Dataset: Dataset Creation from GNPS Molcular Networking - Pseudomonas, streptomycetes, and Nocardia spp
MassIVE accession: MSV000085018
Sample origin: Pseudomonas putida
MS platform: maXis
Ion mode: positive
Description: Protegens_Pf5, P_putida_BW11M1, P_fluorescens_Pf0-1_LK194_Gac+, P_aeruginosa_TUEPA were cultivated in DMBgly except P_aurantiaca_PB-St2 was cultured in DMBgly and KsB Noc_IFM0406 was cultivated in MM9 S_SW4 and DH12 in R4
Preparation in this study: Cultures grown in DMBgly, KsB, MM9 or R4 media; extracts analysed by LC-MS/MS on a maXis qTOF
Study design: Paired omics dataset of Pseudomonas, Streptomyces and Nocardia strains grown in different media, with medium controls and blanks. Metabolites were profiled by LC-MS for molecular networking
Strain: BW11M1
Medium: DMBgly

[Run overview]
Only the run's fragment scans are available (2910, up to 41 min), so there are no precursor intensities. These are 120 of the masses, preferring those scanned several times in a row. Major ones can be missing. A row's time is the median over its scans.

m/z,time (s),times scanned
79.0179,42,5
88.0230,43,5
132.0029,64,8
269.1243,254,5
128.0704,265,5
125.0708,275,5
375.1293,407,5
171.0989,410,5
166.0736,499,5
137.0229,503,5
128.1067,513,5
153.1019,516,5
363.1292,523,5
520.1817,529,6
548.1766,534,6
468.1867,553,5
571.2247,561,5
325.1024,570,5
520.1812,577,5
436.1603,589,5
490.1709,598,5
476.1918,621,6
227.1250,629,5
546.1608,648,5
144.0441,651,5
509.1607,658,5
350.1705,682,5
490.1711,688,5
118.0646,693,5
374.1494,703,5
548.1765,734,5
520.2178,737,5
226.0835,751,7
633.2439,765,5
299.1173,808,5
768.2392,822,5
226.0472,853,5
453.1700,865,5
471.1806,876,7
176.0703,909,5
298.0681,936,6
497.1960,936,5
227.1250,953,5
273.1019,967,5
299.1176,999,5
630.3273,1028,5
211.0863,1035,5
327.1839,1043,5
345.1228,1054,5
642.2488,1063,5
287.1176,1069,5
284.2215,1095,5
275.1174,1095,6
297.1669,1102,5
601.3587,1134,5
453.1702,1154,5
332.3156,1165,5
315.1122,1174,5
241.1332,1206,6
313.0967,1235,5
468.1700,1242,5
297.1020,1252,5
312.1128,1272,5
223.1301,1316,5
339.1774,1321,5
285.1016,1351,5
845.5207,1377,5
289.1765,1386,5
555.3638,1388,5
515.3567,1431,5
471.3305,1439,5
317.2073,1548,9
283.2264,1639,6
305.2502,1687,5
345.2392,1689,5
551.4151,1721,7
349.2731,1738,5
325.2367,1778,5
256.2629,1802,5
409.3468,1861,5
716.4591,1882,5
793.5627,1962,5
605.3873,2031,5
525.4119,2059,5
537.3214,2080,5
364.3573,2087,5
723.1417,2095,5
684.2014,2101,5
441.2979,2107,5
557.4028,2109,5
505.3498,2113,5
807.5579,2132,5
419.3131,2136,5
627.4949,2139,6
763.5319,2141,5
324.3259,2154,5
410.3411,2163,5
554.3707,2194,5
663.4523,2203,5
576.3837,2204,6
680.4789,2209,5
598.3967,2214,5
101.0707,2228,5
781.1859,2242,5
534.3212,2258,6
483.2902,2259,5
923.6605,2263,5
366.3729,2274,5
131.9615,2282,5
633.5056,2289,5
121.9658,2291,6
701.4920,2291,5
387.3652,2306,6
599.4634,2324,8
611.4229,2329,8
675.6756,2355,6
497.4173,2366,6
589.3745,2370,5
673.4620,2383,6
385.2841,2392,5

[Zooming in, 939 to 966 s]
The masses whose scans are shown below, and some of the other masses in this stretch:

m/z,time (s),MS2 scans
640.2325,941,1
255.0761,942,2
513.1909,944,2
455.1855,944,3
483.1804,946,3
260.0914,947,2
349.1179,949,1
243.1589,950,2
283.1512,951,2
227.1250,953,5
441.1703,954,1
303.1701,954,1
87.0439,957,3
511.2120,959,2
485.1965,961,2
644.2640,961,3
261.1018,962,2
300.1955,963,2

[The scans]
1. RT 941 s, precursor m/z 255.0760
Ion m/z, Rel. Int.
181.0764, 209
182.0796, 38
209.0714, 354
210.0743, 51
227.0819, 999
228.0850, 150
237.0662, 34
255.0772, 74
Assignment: C14H11N2O3+; most likely C14H10N2O3 as [M+H]+. No structure assigned.
Possible structures for C14H10N2O3 [M+H]+ (probability):
9H-Pyrido(3,4-b)indole-3-carboxylic acid, 1-acetyl-, CC(=O)c1nc(C(=O)O)cc2c1[nH]c1ccccc12: 15%
O=C(O)c1cc2c([nH]c3ccccc32)c(C=CO)n1 (in silico): 10%
other: 75%
Peaks:
m/z 255.0772 C14H11N2O3+ (precursor)
m/z 227.0819 C13H11N2O2+ (loss of CO)
m/z 209.0714 C13H9N2O+ (loss of CH2O2)
m/z 181.0764 C12H9N2+ (loss of C2H2O3)

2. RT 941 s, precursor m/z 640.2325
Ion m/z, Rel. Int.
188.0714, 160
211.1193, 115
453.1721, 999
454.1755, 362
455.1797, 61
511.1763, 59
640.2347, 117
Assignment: No annotation.

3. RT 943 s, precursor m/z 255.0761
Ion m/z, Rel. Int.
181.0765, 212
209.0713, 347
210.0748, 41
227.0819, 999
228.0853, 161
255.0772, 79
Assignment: C14H11N2O3+; most likely C14H10N2O3 as [M+H]+. No structure assigned.
Possible structures for C14H10N2O3 [M+H]+ (probability):
9H-Pyrido(3,4-b)indole-3-carboxylic acid, 1-acetyl-, CC(=O)c1nc(C(=O)O)cc2c1[nH]c1ccccc12: 15%
O=C(O)c1cc2c([nH]c3ccccc32)c(C=CO)n1 (in silico): 10%
other: 75%
Peaks:
m/z 255.0772 C14H11N2O3+ (precursor)
m/z 227.0819 C13H11N2O2+ (loss of CO)
m/z 209.0713 C13H9N2O+ (loss of CH2O2)
m/z 181.0765 C12H9N2+ (loss of C2H2O3)

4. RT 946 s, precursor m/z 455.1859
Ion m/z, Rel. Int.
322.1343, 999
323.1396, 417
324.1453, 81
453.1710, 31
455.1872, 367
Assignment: No confident match or formula.

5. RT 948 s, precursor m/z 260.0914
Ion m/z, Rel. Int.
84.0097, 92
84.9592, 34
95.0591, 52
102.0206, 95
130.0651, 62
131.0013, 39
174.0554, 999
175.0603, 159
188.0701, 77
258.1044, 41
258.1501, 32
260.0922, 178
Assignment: C14H14NO4+; most likely C14H13NO4 as [M+H]+. No structure assigned.
Peaks:
m/z 260.0922 C14H14NO4+ (precursor)
m/z 188.0701 C11H10NO2+ (loss of C3H4O2)
m/z 174.0554 C10H8NO2+ (loss of C4H6O2)
m/z 130.0651 C9H8N+ (loss of C5H6O4)

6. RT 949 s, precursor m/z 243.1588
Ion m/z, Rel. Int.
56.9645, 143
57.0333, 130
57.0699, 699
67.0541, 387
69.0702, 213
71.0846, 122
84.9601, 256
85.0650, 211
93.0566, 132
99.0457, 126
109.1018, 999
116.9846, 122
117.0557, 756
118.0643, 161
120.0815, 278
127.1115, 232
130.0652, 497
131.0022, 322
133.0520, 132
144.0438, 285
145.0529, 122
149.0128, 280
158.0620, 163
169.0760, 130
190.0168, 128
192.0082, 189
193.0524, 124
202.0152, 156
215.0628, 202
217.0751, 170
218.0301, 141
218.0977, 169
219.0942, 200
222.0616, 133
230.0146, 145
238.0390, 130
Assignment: Fragments with one fitting formula: 130.0652 C9H8N+, 120.0815 C8H10N+, 109.1018 C8H13+, 85.0650 C5H9O+, 69.0702 C5H9+, 67.0541 C5H7+, 57.0699 C4H9+, 57.0333 C3H5O+.

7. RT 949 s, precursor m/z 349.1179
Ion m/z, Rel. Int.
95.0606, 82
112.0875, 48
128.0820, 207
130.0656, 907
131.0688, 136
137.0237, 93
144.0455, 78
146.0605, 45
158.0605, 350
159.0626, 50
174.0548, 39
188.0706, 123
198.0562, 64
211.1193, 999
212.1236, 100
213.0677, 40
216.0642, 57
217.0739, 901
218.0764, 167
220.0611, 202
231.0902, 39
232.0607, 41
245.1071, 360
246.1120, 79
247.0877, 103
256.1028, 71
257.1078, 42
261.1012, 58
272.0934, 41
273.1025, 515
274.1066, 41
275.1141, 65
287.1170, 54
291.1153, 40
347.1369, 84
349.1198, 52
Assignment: Ion formula probably C20H17N2O4+.
Peaks:
m/z 349.1198 C20H17N2O4+ (precursor)
m/z 273.1025 C18H13N2O+ (loss of C2H4O3)
m/z 257.1078 C18H13N2+ (loss of C2H4O4)
m/z 247.0877 C16H11N2O+ (loss of C4H6O3)
m/z 245.1071 C17H13N2+ (loss of C3H4O4)
m/z 232.0607 C12H10NO4+ (loss of C8H7N)
m/z 220.0611 C11H10NO4+ (loss of C9H7N)
m/z 217.0739 C12H11NO3+•
m/z 198.0562 C12H8NO2+ (loss of C8H9NO2)
m/z 188.0706 C11H10NO2+ (loss of C9H7NO2)
m/z 158.0605 C10H8NO+ (loss of C10H9NO3)
m/z 146.0605 C9H8NO+
m/z 144.0455 C9H6NO+
m/z 137.0237 C7H5O3+
m/z 130.0656 C9H8N+
m/z 95.0606 C5H7N2+

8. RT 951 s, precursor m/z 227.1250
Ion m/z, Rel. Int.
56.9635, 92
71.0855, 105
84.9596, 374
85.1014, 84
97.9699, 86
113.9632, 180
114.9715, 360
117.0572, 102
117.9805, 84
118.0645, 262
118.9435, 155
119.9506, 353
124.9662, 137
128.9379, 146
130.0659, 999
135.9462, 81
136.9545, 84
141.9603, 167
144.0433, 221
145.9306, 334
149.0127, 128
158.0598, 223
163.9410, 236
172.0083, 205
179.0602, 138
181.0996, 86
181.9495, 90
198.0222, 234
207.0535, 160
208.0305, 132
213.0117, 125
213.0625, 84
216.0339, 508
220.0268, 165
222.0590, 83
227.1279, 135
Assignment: Ion formula probably C10H20NaO4+. This scan alone may not settle the call. Some main peaks are unassigned, so the spectrum may be mixed.

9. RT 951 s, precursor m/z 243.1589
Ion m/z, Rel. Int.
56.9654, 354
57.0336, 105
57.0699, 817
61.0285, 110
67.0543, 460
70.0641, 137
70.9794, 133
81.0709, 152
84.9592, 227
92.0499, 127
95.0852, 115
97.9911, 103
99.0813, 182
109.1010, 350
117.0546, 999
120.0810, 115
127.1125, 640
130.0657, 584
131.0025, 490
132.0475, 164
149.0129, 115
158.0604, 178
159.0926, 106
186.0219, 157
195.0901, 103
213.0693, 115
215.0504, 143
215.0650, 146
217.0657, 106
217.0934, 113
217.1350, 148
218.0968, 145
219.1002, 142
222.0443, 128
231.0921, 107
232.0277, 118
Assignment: Fragments with one fitting formula: 127.1125 C8H15O+, 120.0810 C8H10N+, 117.0546 C5H9O3+, 109.1010 C8H13+, 95.0852 C7H11+, 92.0499 C6H6N+, 67.0543 C5H7+, 61.0285 C2H5O2+, 57.0699 C4H9+, 57.0336 C3H5O+.

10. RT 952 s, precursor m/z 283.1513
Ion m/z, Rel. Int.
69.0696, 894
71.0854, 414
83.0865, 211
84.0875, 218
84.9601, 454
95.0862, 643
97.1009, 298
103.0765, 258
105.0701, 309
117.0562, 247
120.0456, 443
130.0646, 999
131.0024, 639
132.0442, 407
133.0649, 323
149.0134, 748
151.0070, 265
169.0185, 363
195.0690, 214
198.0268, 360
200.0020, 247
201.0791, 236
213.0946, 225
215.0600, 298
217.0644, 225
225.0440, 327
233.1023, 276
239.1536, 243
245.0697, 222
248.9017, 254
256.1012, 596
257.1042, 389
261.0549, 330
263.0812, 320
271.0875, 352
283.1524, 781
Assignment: Fragments with one fitting formula: 105.0701 C8H9+, 97.1009 C7H13+, 95.0862 C7H11+, 71.0854 C5H11+, 69.0696 C5H9+.

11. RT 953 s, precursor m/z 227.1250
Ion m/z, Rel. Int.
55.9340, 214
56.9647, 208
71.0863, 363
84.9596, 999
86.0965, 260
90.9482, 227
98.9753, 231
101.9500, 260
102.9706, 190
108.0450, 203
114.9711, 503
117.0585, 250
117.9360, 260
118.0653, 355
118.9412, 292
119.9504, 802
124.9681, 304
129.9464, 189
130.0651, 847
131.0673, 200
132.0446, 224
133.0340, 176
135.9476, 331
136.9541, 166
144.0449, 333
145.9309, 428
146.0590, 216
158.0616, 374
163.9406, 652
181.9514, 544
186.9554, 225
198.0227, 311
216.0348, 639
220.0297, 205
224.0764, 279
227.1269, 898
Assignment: Fragments with one fitting formula: 130.0651 C9H8N+, 118.0653 C8H8N+, 86.0965 C5H12N+, 71.0863 C5H11+.

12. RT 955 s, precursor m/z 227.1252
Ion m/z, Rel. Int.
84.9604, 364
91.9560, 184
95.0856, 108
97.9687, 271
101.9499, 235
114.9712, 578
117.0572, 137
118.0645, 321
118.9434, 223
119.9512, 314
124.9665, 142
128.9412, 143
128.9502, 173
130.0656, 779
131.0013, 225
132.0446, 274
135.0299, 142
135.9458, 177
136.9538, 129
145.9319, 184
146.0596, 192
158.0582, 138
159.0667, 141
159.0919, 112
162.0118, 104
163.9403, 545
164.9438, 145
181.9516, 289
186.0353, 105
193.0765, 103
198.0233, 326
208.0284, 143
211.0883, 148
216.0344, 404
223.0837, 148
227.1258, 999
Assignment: Ion formula probably C10H20NaO4+. This scan alone may not settle the call. Some main peaks are unassigned, so the spectrum may be mixed.

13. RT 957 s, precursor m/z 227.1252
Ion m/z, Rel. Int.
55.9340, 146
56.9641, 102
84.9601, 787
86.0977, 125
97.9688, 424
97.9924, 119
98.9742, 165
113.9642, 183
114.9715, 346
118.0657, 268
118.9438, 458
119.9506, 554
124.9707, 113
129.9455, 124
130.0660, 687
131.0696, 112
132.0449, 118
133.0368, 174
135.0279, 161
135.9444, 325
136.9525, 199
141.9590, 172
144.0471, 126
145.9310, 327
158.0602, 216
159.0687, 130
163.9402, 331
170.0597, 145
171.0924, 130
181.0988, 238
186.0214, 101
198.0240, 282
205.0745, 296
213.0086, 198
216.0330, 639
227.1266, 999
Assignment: No annotation.

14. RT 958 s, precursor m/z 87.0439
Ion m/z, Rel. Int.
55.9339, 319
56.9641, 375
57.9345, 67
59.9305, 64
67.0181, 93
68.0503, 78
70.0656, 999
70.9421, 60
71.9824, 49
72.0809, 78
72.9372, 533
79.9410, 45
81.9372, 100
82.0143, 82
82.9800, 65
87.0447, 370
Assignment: No annotation.

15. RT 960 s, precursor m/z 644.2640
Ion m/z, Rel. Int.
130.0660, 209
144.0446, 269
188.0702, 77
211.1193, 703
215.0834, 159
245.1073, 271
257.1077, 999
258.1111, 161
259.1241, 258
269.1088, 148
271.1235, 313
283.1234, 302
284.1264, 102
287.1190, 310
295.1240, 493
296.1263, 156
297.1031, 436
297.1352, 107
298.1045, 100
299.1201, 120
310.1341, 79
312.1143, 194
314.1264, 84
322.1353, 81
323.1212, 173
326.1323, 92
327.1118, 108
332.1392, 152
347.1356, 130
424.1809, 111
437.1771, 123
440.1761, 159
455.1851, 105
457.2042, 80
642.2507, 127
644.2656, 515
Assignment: Fragments with one fitting formula: 130.0660 C9H8N+.

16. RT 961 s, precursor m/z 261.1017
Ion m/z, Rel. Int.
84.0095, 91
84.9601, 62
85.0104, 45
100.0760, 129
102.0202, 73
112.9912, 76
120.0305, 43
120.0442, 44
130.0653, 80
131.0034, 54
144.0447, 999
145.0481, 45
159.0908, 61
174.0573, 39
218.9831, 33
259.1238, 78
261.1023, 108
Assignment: C17H13N2O+; most likely C17H12N2O as [M+H]+. No structure assigned.
Peaks:
m/z 261.1023 C17H13N2O+ (precursor)
m/z 144.0447 C9H6NO+ (loss of C8H7N)
m/z 130.0653 C9H8N+ (loss of C8H5NO)
m/z 120.0442 C7H6NO+ (loss of C10H7N)

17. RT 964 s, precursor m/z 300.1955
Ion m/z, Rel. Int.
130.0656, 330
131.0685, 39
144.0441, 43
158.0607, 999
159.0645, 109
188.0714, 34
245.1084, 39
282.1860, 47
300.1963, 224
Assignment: Composition C19H26NO2+; not identified further.
Peaks:
m/z 300.1963 C19H26NO2+ (precursor)
m/z 282.1860 C19H24NO+ (loss of H2O)
m/z 158.0607 C10H8NO+ (loss of C9H18O)
m/z 144.0441 C9H6NO+ (loss of C10H20O)
m/z 130.0656 C9H8N+ (loss of C10H18O2)

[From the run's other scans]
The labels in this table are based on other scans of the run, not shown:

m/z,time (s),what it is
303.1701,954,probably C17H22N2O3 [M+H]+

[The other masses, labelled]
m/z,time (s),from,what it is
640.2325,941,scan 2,unknown
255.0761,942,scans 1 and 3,probably C14H10N2O3 [M+H]+
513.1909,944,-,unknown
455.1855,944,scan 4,unknown
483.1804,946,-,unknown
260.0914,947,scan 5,probably C14H13NO4 [M+H]+
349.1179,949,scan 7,tentatively C20H17N2O4+
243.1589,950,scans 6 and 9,unknown
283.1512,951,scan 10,unknown
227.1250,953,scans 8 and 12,tentatively C10H20NaO4+ (the spectrum may be mixed)
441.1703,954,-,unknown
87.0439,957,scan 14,unknown
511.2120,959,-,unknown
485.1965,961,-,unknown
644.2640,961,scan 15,unknown
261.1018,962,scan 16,probably C17H12N2O [M+H]+
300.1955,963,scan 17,C19H26NO2+